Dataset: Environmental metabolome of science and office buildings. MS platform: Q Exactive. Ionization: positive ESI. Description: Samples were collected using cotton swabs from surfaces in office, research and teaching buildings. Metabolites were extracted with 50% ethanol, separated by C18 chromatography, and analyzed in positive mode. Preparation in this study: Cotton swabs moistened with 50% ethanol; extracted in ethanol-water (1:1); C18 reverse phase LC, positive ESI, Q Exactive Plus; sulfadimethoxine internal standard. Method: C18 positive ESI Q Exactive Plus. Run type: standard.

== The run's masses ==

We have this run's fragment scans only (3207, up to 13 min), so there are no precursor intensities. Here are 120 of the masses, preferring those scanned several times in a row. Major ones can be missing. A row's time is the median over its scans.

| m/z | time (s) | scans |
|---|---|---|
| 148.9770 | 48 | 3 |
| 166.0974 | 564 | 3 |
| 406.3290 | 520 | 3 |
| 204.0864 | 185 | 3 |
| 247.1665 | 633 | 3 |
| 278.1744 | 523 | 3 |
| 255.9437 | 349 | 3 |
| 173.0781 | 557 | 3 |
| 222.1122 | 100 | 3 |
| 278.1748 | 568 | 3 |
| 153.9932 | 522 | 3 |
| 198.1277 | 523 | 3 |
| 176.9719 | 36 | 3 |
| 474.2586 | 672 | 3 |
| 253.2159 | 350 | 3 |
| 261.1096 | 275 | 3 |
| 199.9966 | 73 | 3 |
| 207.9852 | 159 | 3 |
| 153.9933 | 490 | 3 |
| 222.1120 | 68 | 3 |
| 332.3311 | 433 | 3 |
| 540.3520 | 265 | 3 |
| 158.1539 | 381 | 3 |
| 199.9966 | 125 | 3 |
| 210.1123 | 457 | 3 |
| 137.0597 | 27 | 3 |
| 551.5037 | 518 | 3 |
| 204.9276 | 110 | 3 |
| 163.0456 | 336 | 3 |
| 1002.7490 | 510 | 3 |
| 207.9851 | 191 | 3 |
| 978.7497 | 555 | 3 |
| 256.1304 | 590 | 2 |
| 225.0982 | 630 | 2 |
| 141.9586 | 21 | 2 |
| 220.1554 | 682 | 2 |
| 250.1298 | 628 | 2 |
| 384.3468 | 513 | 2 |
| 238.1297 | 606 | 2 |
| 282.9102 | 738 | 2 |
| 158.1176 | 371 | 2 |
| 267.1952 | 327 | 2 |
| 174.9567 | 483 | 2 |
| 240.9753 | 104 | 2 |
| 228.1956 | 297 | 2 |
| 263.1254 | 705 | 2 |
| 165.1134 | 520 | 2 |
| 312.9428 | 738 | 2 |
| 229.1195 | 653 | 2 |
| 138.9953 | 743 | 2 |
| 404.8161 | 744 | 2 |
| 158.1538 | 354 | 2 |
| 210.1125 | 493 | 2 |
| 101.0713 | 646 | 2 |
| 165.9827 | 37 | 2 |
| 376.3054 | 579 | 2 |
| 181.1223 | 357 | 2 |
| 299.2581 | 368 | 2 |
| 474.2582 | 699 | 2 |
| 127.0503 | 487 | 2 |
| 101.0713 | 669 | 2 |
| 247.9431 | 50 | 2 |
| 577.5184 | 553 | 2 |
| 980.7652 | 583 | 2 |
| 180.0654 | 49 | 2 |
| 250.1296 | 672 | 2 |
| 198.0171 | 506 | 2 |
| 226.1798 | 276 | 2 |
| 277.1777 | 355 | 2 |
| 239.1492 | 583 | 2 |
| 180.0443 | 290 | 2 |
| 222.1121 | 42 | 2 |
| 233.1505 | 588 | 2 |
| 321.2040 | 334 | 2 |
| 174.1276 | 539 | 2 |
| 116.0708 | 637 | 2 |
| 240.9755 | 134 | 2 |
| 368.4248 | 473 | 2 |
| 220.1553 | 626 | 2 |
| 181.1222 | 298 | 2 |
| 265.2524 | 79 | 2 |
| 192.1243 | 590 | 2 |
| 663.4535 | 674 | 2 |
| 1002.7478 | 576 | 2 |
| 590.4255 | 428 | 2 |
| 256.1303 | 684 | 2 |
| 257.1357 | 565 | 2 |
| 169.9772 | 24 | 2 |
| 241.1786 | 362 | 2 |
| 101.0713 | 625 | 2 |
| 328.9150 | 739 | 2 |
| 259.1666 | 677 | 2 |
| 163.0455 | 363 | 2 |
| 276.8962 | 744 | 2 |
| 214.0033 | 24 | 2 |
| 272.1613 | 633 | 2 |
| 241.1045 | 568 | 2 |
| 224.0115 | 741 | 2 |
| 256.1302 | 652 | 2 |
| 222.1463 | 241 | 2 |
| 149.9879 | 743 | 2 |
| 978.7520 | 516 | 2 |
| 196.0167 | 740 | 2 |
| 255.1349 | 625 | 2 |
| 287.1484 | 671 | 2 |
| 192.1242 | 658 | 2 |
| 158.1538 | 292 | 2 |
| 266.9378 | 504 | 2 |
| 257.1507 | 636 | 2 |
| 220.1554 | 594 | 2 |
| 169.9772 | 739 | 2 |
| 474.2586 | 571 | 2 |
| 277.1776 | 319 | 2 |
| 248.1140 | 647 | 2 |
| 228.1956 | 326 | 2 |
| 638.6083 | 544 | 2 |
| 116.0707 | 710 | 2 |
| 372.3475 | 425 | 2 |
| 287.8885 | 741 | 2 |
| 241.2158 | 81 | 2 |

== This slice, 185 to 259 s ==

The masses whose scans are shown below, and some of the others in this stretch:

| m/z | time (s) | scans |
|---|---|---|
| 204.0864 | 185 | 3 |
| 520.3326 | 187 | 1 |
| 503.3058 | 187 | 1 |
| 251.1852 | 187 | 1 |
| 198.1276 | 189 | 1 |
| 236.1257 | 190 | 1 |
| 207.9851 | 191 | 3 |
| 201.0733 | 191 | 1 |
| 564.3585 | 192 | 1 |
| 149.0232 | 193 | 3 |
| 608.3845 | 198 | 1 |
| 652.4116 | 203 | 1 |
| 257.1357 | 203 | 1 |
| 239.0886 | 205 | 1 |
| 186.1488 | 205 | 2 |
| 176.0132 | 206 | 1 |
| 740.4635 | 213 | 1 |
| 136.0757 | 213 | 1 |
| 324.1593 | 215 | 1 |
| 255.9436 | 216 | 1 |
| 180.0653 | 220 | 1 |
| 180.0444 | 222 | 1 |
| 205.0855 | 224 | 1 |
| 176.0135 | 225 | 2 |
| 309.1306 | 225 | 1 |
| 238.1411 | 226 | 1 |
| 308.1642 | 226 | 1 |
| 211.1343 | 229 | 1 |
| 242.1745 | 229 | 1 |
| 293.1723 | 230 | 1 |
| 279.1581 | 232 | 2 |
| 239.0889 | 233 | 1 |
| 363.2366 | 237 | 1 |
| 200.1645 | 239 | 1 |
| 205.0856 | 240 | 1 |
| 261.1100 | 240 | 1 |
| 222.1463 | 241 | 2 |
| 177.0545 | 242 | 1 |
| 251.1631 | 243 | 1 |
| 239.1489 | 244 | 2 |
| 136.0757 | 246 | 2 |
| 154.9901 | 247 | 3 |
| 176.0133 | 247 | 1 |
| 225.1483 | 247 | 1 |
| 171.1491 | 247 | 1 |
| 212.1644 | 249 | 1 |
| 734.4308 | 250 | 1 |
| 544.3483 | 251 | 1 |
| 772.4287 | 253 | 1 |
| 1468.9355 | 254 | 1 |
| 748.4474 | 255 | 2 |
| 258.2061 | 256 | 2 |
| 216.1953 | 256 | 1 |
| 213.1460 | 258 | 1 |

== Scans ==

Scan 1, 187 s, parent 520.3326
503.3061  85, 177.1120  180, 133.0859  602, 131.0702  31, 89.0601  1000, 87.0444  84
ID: Level 2: undecaethylene glycol | C22H46O12 | [M+NH4]+ | O(CCOCCOCCOCCO)CCOCCOCCOCCOCCOCCOCCO.
Assigned peaks:
  87.0444: C4H7O2+
  89.0601: C4H9O2+ from *CCOCCO
  131.0702: C6H11O3+
  133.0859: C6H13O3+ from *CCOCCOCCO
  177.1120: C8H17O4+ from *CCOCCOCCOCCO
  503.3061: C22H47O12+ loss of NH3

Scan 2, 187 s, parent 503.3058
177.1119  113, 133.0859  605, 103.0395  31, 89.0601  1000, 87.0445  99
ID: Comes out with scan 1, and the two masses fit one molecule, C22H46O12, as [M+NH4]+ there and [M+H]+ here. Level 2: undecaethylene glycol | C22H46O12 | [M+H]+ | O(CCOCCOCCOCCOCCO)CCOCCOCCOCCOCCOCCO.
Assigned peaks:
  87.0445: C4H7O2+
  89.0601: C4H9O2+ from *CCOCCO
  133.0859: C6H13O3+ from *CCOCCOCCO
  177.1119: C8H17O4+ from *CCOCCOCCOCCO

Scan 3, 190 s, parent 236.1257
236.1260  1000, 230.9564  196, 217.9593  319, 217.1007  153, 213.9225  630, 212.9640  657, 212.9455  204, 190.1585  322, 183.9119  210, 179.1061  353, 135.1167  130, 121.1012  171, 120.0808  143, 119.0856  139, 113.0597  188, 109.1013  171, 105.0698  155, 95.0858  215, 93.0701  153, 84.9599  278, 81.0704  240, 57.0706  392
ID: Tentative composition C11H19NNaO3+. Another ion of the same compound would help confirm this.

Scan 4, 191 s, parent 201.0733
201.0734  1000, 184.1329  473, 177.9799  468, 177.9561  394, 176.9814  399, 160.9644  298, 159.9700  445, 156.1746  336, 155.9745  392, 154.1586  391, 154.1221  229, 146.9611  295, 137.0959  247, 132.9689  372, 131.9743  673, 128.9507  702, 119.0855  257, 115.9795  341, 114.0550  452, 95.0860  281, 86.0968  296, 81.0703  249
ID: Formula: undetermined. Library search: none.

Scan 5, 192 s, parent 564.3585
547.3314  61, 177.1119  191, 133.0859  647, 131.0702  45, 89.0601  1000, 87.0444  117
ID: C24H50O13, seen as [M+NH4]+. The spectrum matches dodecaethylene glycol, OCCOCCOCCOCCOCCOCCOCCOCCOCCOCCOCCOCCO (MSI level 2). Compound class: Organic oxygen compounds / Organooxygen compounds.
Assigned peaks:
  87.0444: C4H7O2+
  89.0601: C4H9O2+ from *CCOCCO
  131.0702: C6H11O3+
  133.0859: C6H13O3+ from *CCOCCOCCO
  177.1119: C8H17O4+ from *CCOCCOCCOCCO
  547.3314: C24H51O13+ loss of NH3

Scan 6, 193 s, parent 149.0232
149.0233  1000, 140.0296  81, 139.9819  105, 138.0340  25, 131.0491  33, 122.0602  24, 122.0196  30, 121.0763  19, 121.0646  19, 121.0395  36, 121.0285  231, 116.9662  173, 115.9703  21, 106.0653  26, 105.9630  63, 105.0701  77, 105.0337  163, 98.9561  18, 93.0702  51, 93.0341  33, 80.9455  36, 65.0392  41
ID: Ion formula C8H5O3+; adduct and structure open. May be an in-source fragment.

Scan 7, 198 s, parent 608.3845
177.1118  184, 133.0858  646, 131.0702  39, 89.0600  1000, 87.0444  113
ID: Tentative: HO-PEG13-OH (C26H54O14, [M+NH4]+), OCCOCCOCCOCCOCCOCCOCCOCCOCCOCCOCCOCCOCCO, or a close isomer.
Assigned peaks:
  87.0444: C4H7O2+
  89.0600: C4H9O2+
  133.0858: C6H13O3+
  177.1118: C8H17O4+

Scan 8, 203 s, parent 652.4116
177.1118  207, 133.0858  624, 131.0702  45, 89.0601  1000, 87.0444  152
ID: Formula C28H58O15, ion [M+NH4]+. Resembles HO-PEG14-OH (OCCOCCOCCOCCOCCOCCOCCOCCOCCOCCOCCOCCOCCOCCO) but not peak for peak; possibly an isomer.
Assigned peaks:
  87.0444: C4H7O2+
  89.0601: C4H9O2+
  131.0702: C6H11O3+
  133.0858: C6H13O3+
  177.1118: C8H17O4+

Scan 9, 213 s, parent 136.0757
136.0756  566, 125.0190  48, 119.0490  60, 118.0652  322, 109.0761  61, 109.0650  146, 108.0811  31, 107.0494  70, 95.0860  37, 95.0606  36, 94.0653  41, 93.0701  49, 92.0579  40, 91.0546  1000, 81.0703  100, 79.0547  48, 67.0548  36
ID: Ion formula C8H10NO+; adduct and structure open.
Assigned peaks:
  79.0547: C6H7+ loss of C2H3NO
  81.0703: C6H9+ loss of C2HNO
  91.0546: C7H7+ loss of CH3NO
  93.0701: C7H9+ loss of HNCO
  94.0653: C6H8N+ loss of C2H2O
  107.0494: C7H7O+ loss of CH3N
  109.0650: C7H9O+ loss of HCN
  118.0652: C8H8N+ loss of H2O
  119.0490: C8H7O+ loss of NH3
  136.0756: C8H10NO+ precursor

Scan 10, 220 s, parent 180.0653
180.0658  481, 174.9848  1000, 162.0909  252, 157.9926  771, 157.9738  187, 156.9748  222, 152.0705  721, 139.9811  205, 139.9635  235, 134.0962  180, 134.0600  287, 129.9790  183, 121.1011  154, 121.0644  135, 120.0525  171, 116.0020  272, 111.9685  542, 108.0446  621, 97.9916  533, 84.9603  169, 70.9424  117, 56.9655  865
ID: Tentative composition C9H10NO3+. The call may need more than this one scan. Some main peaks are unassigned, so the spectrum may be mixed.

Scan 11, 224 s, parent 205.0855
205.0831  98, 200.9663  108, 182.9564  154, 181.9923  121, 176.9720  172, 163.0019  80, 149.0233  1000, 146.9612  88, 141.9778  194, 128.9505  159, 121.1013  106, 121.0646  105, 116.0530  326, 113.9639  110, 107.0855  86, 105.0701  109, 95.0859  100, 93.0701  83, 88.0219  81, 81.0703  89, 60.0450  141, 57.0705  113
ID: Tentative composition C12H13O3+. May be an in-source fragment.

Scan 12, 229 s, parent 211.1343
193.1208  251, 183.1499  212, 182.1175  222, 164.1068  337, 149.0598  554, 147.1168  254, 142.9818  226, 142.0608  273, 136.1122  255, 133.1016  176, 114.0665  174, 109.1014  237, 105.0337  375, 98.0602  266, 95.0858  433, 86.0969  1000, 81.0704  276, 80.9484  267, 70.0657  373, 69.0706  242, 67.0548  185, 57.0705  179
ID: Low-mass fragments fit 147.1168 C11H15+, 136.1122 C9H14N+, 133.1016 C10H13+, 109.1014 C8H13+, 95.0858 C7H11+, 86.0969 C5H12N+, 81.0704 C6H9+, 69.0706 C5H9+, 67.0548 C5H7+, 57.0705 C4H9+. Commonly read as 86.0969 (leucine or isoleucine immonium), though other structures fit. Formula: undetermined. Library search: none.

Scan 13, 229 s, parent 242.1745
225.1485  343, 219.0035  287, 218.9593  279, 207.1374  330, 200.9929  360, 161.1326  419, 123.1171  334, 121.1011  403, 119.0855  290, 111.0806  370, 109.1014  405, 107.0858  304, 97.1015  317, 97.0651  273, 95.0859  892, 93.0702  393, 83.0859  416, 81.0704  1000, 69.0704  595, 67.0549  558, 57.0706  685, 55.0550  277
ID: Likely formula C13H20O3 ([M+NH4]+, ion C13H24NO3+).
Assigned peaks:
  55.0550: C4H7+
  57.0706: C4H9+
  67.0549: C5H7+
  69.0704: C5H9+
  81.0704: C6H9+
  83.0859: C6H11+
  93.0702: C7H9+
  95.0859: C7H11+
  97.0651: C6H9O+
  97.1015: C7H13+
  107.0858: C8H11+
  109.1014: C8H13+
  111.0806: C7H11O+
  119.0855: C9H11+
  121.1011: C9H13+
  123.1171: C9H15+
  161.1326: C12H17+
  207.1374: C13H19O2+ loss of H2O + NH3
  225.1485: C13H21O3+ loss of NH3

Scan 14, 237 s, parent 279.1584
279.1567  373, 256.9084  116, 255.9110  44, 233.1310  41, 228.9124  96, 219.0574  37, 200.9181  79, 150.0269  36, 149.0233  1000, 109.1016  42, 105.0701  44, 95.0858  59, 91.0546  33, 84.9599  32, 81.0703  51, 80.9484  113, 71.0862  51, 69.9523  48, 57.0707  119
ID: Likely formula C16H22O4 ([M+H]+, ion C16H23O4+).
Ranked candidates for C16H22O4 [M+H]+:
  0.13 Dibutyl phthalate, CCCCOC(=O)c1ccccc1C(=O)OCCCC
  0.05 Diisobutyl phthalate, CC(C)COC(=O)c1ccccc1C(=O)OCC(C)C
  0.04 O=C1CCC2(CC1)OOC1(O2)C2CC3CC(C2)CC1C3
  0.03 MEHP, CCCCC(CC)COC(=O)c1ccccc1C(=O)O
  0.75 something else
Assigned peaks:
  57.0707: C4H9+
  71.0862: C5H11+
  81.0703: C6H9+
  95.0858: C7H11+
  105.0701: C8H9+
  109.1016: C8H13+
  149.0233: C8H5O3+
  279.1567: C16H23O4+ precursor

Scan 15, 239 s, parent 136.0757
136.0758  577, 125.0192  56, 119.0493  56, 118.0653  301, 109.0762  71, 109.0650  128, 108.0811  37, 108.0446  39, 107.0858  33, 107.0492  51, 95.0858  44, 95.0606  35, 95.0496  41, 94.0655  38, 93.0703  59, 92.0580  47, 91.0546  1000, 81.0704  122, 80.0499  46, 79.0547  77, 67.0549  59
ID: Ion formula C8H10NO+; adduct and structure open.
Assigned peaks:
  67.0549: C5H7+ loss of C3H3NO
  79.0547: C6H7+ loss of C2H3NO
  80.0499: C5H6N+ loss of C3H4O
  81.0704: C6H9+ loss of C2HNO
  91.0546: C7H7+ loss of CH3NO
  93.0703: C7H9+ loss of HNCO
  95.0496: C6H7O+ loss of C2H3N
  107.0492: C7H7O+ loss of CH3N
  109.0650: C7H9O+ loss of HCN
  118.0653: C8H8N+ loss of H2O
  119.0493: C8H7O+ loss of NH3
  136.0758: C8H10NO+ precursor

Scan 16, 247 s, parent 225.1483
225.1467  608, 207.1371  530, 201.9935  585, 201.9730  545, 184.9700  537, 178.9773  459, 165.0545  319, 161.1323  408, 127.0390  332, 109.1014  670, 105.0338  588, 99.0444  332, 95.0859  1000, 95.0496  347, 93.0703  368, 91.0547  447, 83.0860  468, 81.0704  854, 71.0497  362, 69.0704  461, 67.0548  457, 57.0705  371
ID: Likely formula C13H20O3 ([M+H]+, ion C13H21O3+).
Ranked candidates for C13H20O3 [M+H]+:
  0.17 Methyl jasmonate, CCC=CCC1C(=O)CCC1CC(=O)OC
  0.05 3-[(E)-dec-1-enyl]oxetane-2,4-dione, CCCCCCCCC=CC1C(=O)OC1=O
  0.04 3-[(E)-non-1-enyl]oxolane-2,5-dione, CCCCCCCC=CC1CC(=O)OC1=O
  0.74 something else
Assigned peaks:
  57.0705: C4H9+
  67.0548: C5H7+
  69.0704: C5H9+
  71.0497: C4H7O+
  81.0704: C6H9+
  83.0860: C6H11+
  91.0547: C7H7+
  93.0703: C7H9+
  95.0496: C6H7O+
  95.0859: C7H11+
  99.0444: C5H7O2+
  105.0338: C7H5O+
  109.1014: C8H13+
  127.0390: C6H7O3+ loss of C7H14
  161.1323: C12H17+ loss of CH2O2 + H2O
  225.1467: C13H21O3+ precursor

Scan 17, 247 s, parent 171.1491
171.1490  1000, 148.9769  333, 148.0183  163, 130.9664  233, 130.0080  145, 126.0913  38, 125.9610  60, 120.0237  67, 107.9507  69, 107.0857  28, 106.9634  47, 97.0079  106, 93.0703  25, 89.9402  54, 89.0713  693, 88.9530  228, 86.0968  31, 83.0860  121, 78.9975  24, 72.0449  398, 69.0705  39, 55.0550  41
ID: Ion formula C9H19N2O+; adduct and structure open.
Ranked candidates for C9H18N2O [M+H]+:
  0.37 3-Cyclohexyl-1,1-dimethylurea, CN(C)C(=O)NC1CCCCC1
  0.63 something else
Assigned peaks:
  55.0550: C4H7+
  69.0705: C5H9+
  72.0449: C3H6NO+ loss of C6H13N
  83.0860: C6H11+ loss of C3H8N2O
  86.0968: C5H12N+ loss of C4H7NO
  89.0713: C3H9N2O+ loss of C6H10
  107.0857: C8H11+
  126.0913: C7H12NO+ loss of C2H7N
  171.1490: C9H19N2O+ precursor

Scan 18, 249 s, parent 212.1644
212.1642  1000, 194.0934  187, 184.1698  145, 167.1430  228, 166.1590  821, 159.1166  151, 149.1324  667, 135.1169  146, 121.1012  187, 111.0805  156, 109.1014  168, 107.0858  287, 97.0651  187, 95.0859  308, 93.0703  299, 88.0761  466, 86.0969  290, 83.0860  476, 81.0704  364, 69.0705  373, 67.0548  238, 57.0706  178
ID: Level 3: related to the [M+H-H2O]+ ion of Dodecanedioic acid, O=C(O)CCCCCCCCCCC(=O)O, with +HN -O (-0.9840 Da). That gives C12H22NO2+. Treat the relationship as a lead only.
Assigned peaks:
  57.0706: C4H9+
  67.0548: C5H7+
  69.0705: C5H9+
  81.0704: C6H9+
  83.0860: C6H11+
  88.0761: C4H10NO+
  93.0703: C7H9+
  95.0859: C7H11+
  97.0651: C6H9O+
  107.0858: C8H11+
  109.1014: C8H13+
  111.0805: C7H11O+
  121.1012: C9H13+ loss of C3H9NO2
  135.1169: C10H15+ loss of C2H7NO2
  149.1324: C11H17+ loss of CH5NO2
  159.1166: C12H15+ loss of 2 H2O + NH3
  166.1590: C11H20N+ loss of CH2O2
  167.1430: C11H19O+ loss of CH3NO
  212.1642: C12H22NO2+ precursor

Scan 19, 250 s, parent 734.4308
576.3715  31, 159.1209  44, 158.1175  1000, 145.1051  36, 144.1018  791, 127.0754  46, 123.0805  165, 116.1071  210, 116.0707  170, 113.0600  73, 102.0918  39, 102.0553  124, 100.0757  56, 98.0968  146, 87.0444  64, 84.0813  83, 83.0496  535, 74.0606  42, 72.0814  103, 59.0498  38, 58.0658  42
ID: Tentative composition C36H64NO14+.
Assigned peaks:
  58.0658: C3H8N+
  72.0814: C4H10N+
  74.0606: C3H8NO+
  83.0496: C5H7O+
  84.0813: C5H10N+
  87.0444: C4H7O2+
  98.0968: C6H12N+
  100.0757: C5H10NO+
  102.0553: C4H8NO2+
  113.0600: C6H9O2+
  116.0707: C5H10NO2+
  116.1071: C6H14NO+
  123.0805: C8H11O+
  127.0754: C7H11O2+
  144.1018: C7H14NO2+
  158.1175: C8H16NO2+

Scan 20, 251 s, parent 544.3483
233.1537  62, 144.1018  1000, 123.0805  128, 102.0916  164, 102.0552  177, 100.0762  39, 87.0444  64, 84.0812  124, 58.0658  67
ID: Ion formula C28H50NO9+; adduct and structure open. Likely class: Organooxygen compounds.
Assigned peaks:
  58.0658: C3H8N+
  84.0812: C5H10N+
  87.0444: C4H7O2+
  102.0552: C4H8NO2+
  102.0916: C5H12NO+
  123.0805: C8H11O+
  144.1018: C7H14NO2+
  233.1537: C15H21O2+

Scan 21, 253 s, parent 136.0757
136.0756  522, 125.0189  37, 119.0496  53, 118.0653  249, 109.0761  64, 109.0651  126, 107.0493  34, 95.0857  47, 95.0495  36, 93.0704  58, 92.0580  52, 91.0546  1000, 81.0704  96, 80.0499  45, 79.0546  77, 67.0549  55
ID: Ion formula C8H10NO+; adduct and structure open.
Assigned peaks:
  67.0549: C5H7+ loss of C3H3NO
  79.0546: C6H7+ loss of C2H3NO
  80.0499: C5H6N+ loss of C3H4O
  81.0704: C6H9+ loss of C2HNO
  91.0546: C7H7+ loss of CH3NO
  93.0704: C7H9+ loss of HNCO
  109.0651: C7H9O+ loss of HCN
  118.0653: C8H8N+ loss of H2O
  119.0496: C8H7O+ loss of NH3
  136.0756: C8H10NO+ precursor

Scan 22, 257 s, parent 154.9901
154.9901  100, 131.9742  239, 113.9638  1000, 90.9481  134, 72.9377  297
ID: Reads as inorganic or metal-containing ion.

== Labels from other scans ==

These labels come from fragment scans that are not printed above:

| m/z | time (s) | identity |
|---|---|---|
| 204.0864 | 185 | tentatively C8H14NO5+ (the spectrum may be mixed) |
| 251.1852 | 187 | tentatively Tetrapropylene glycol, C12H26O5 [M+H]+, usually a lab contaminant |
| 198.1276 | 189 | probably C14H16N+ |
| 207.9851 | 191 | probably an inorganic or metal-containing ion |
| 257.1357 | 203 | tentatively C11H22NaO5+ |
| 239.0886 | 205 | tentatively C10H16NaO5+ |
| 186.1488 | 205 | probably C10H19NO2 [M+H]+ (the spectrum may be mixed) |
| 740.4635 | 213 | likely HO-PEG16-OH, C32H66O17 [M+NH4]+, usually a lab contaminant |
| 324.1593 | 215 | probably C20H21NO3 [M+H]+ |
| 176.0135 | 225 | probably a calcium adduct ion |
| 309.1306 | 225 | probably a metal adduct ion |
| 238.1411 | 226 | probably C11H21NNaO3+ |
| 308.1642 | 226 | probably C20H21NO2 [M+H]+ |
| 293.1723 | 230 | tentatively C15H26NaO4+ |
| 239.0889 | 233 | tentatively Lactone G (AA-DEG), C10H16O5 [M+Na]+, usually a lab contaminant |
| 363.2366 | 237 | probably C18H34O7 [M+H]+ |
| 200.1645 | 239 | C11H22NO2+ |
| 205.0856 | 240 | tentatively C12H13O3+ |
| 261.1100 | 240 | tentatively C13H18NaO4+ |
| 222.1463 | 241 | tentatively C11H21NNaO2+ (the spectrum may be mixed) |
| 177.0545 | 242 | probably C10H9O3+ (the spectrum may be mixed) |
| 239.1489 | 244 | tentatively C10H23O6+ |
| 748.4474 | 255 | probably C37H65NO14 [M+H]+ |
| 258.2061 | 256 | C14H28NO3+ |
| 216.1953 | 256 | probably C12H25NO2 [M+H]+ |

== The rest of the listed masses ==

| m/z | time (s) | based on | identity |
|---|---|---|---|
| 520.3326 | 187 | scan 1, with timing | probably [M+NH4]+ of the molecule that gives 503.3058 (putatively undecaethylene glycol), usually a lab contaminant |
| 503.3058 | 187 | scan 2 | putatively undecaethylene glycol, C22H46O12 [M+H]+, usually a lab contaminant |
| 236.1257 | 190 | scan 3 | tentatively C11H19NNaO3+ |
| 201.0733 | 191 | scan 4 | no label |
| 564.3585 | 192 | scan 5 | putatively dodecaethylene glycol, C24H50O13 [M+NH4]+, usually a lab contaminant |
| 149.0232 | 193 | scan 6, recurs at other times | probably C8H5O3+ (perhaps background, or a peak's tail) |
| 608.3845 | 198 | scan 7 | tentatively HO-PEG13-OH or an isomer, C26H54O14 [M+NH4]+, usually a lab contaminant |
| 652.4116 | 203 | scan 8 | tentatively HO-PEG14-OH or an isomer, C28H58O15 [M+NH4]+, usually a lab contaminant |
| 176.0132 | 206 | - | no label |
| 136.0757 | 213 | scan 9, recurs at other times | C8H10NO+ (perhaps background, or a peak's tail) |
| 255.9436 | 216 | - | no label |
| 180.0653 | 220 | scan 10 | tentatively C9H10NO3+ (the spectrum may be mixed) |
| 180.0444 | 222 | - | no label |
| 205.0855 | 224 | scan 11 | tentatively C12H13O3+ |
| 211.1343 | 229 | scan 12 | no label |
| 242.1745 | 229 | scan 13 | probably C13H20O3 [M+NH4]+ |
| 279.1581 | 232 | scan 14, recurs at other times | probably C16H22O4 [M+H]+ (perhaps background, or a peak's tail) |
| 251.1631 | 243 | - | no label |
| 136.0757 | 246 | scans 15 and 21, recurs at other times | C8H10NO+ (perhaps background, or a peak's tail) |
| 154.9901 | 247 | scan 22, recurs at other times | probably an inorganic or metal-containing ion (perhaps background, or a peak's tail) |
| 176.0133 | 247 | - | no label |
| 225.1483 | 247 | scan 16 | probably C13H20O3 [M+H]+ |
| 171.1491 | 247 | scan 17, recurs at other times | C9H19N2O+ (perhaps background, or a peak's tail) |
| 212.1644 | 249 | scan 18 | C12H22NO2+ |
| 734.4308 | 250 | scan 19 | tentatively C36H64NO14+ |
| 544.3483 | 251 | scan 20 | C28H50NO9+ |
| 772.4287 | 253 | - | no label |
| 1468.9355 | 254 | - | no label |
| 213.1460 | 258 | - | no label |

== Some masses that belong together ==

- At 187 s, 2 masses probably come from one molecule, putatively undecaethylene glycol (C22H46O12), usually a lab contaminant: 503.3058 [M+H]+ and 520.3326 [M+NH4]+.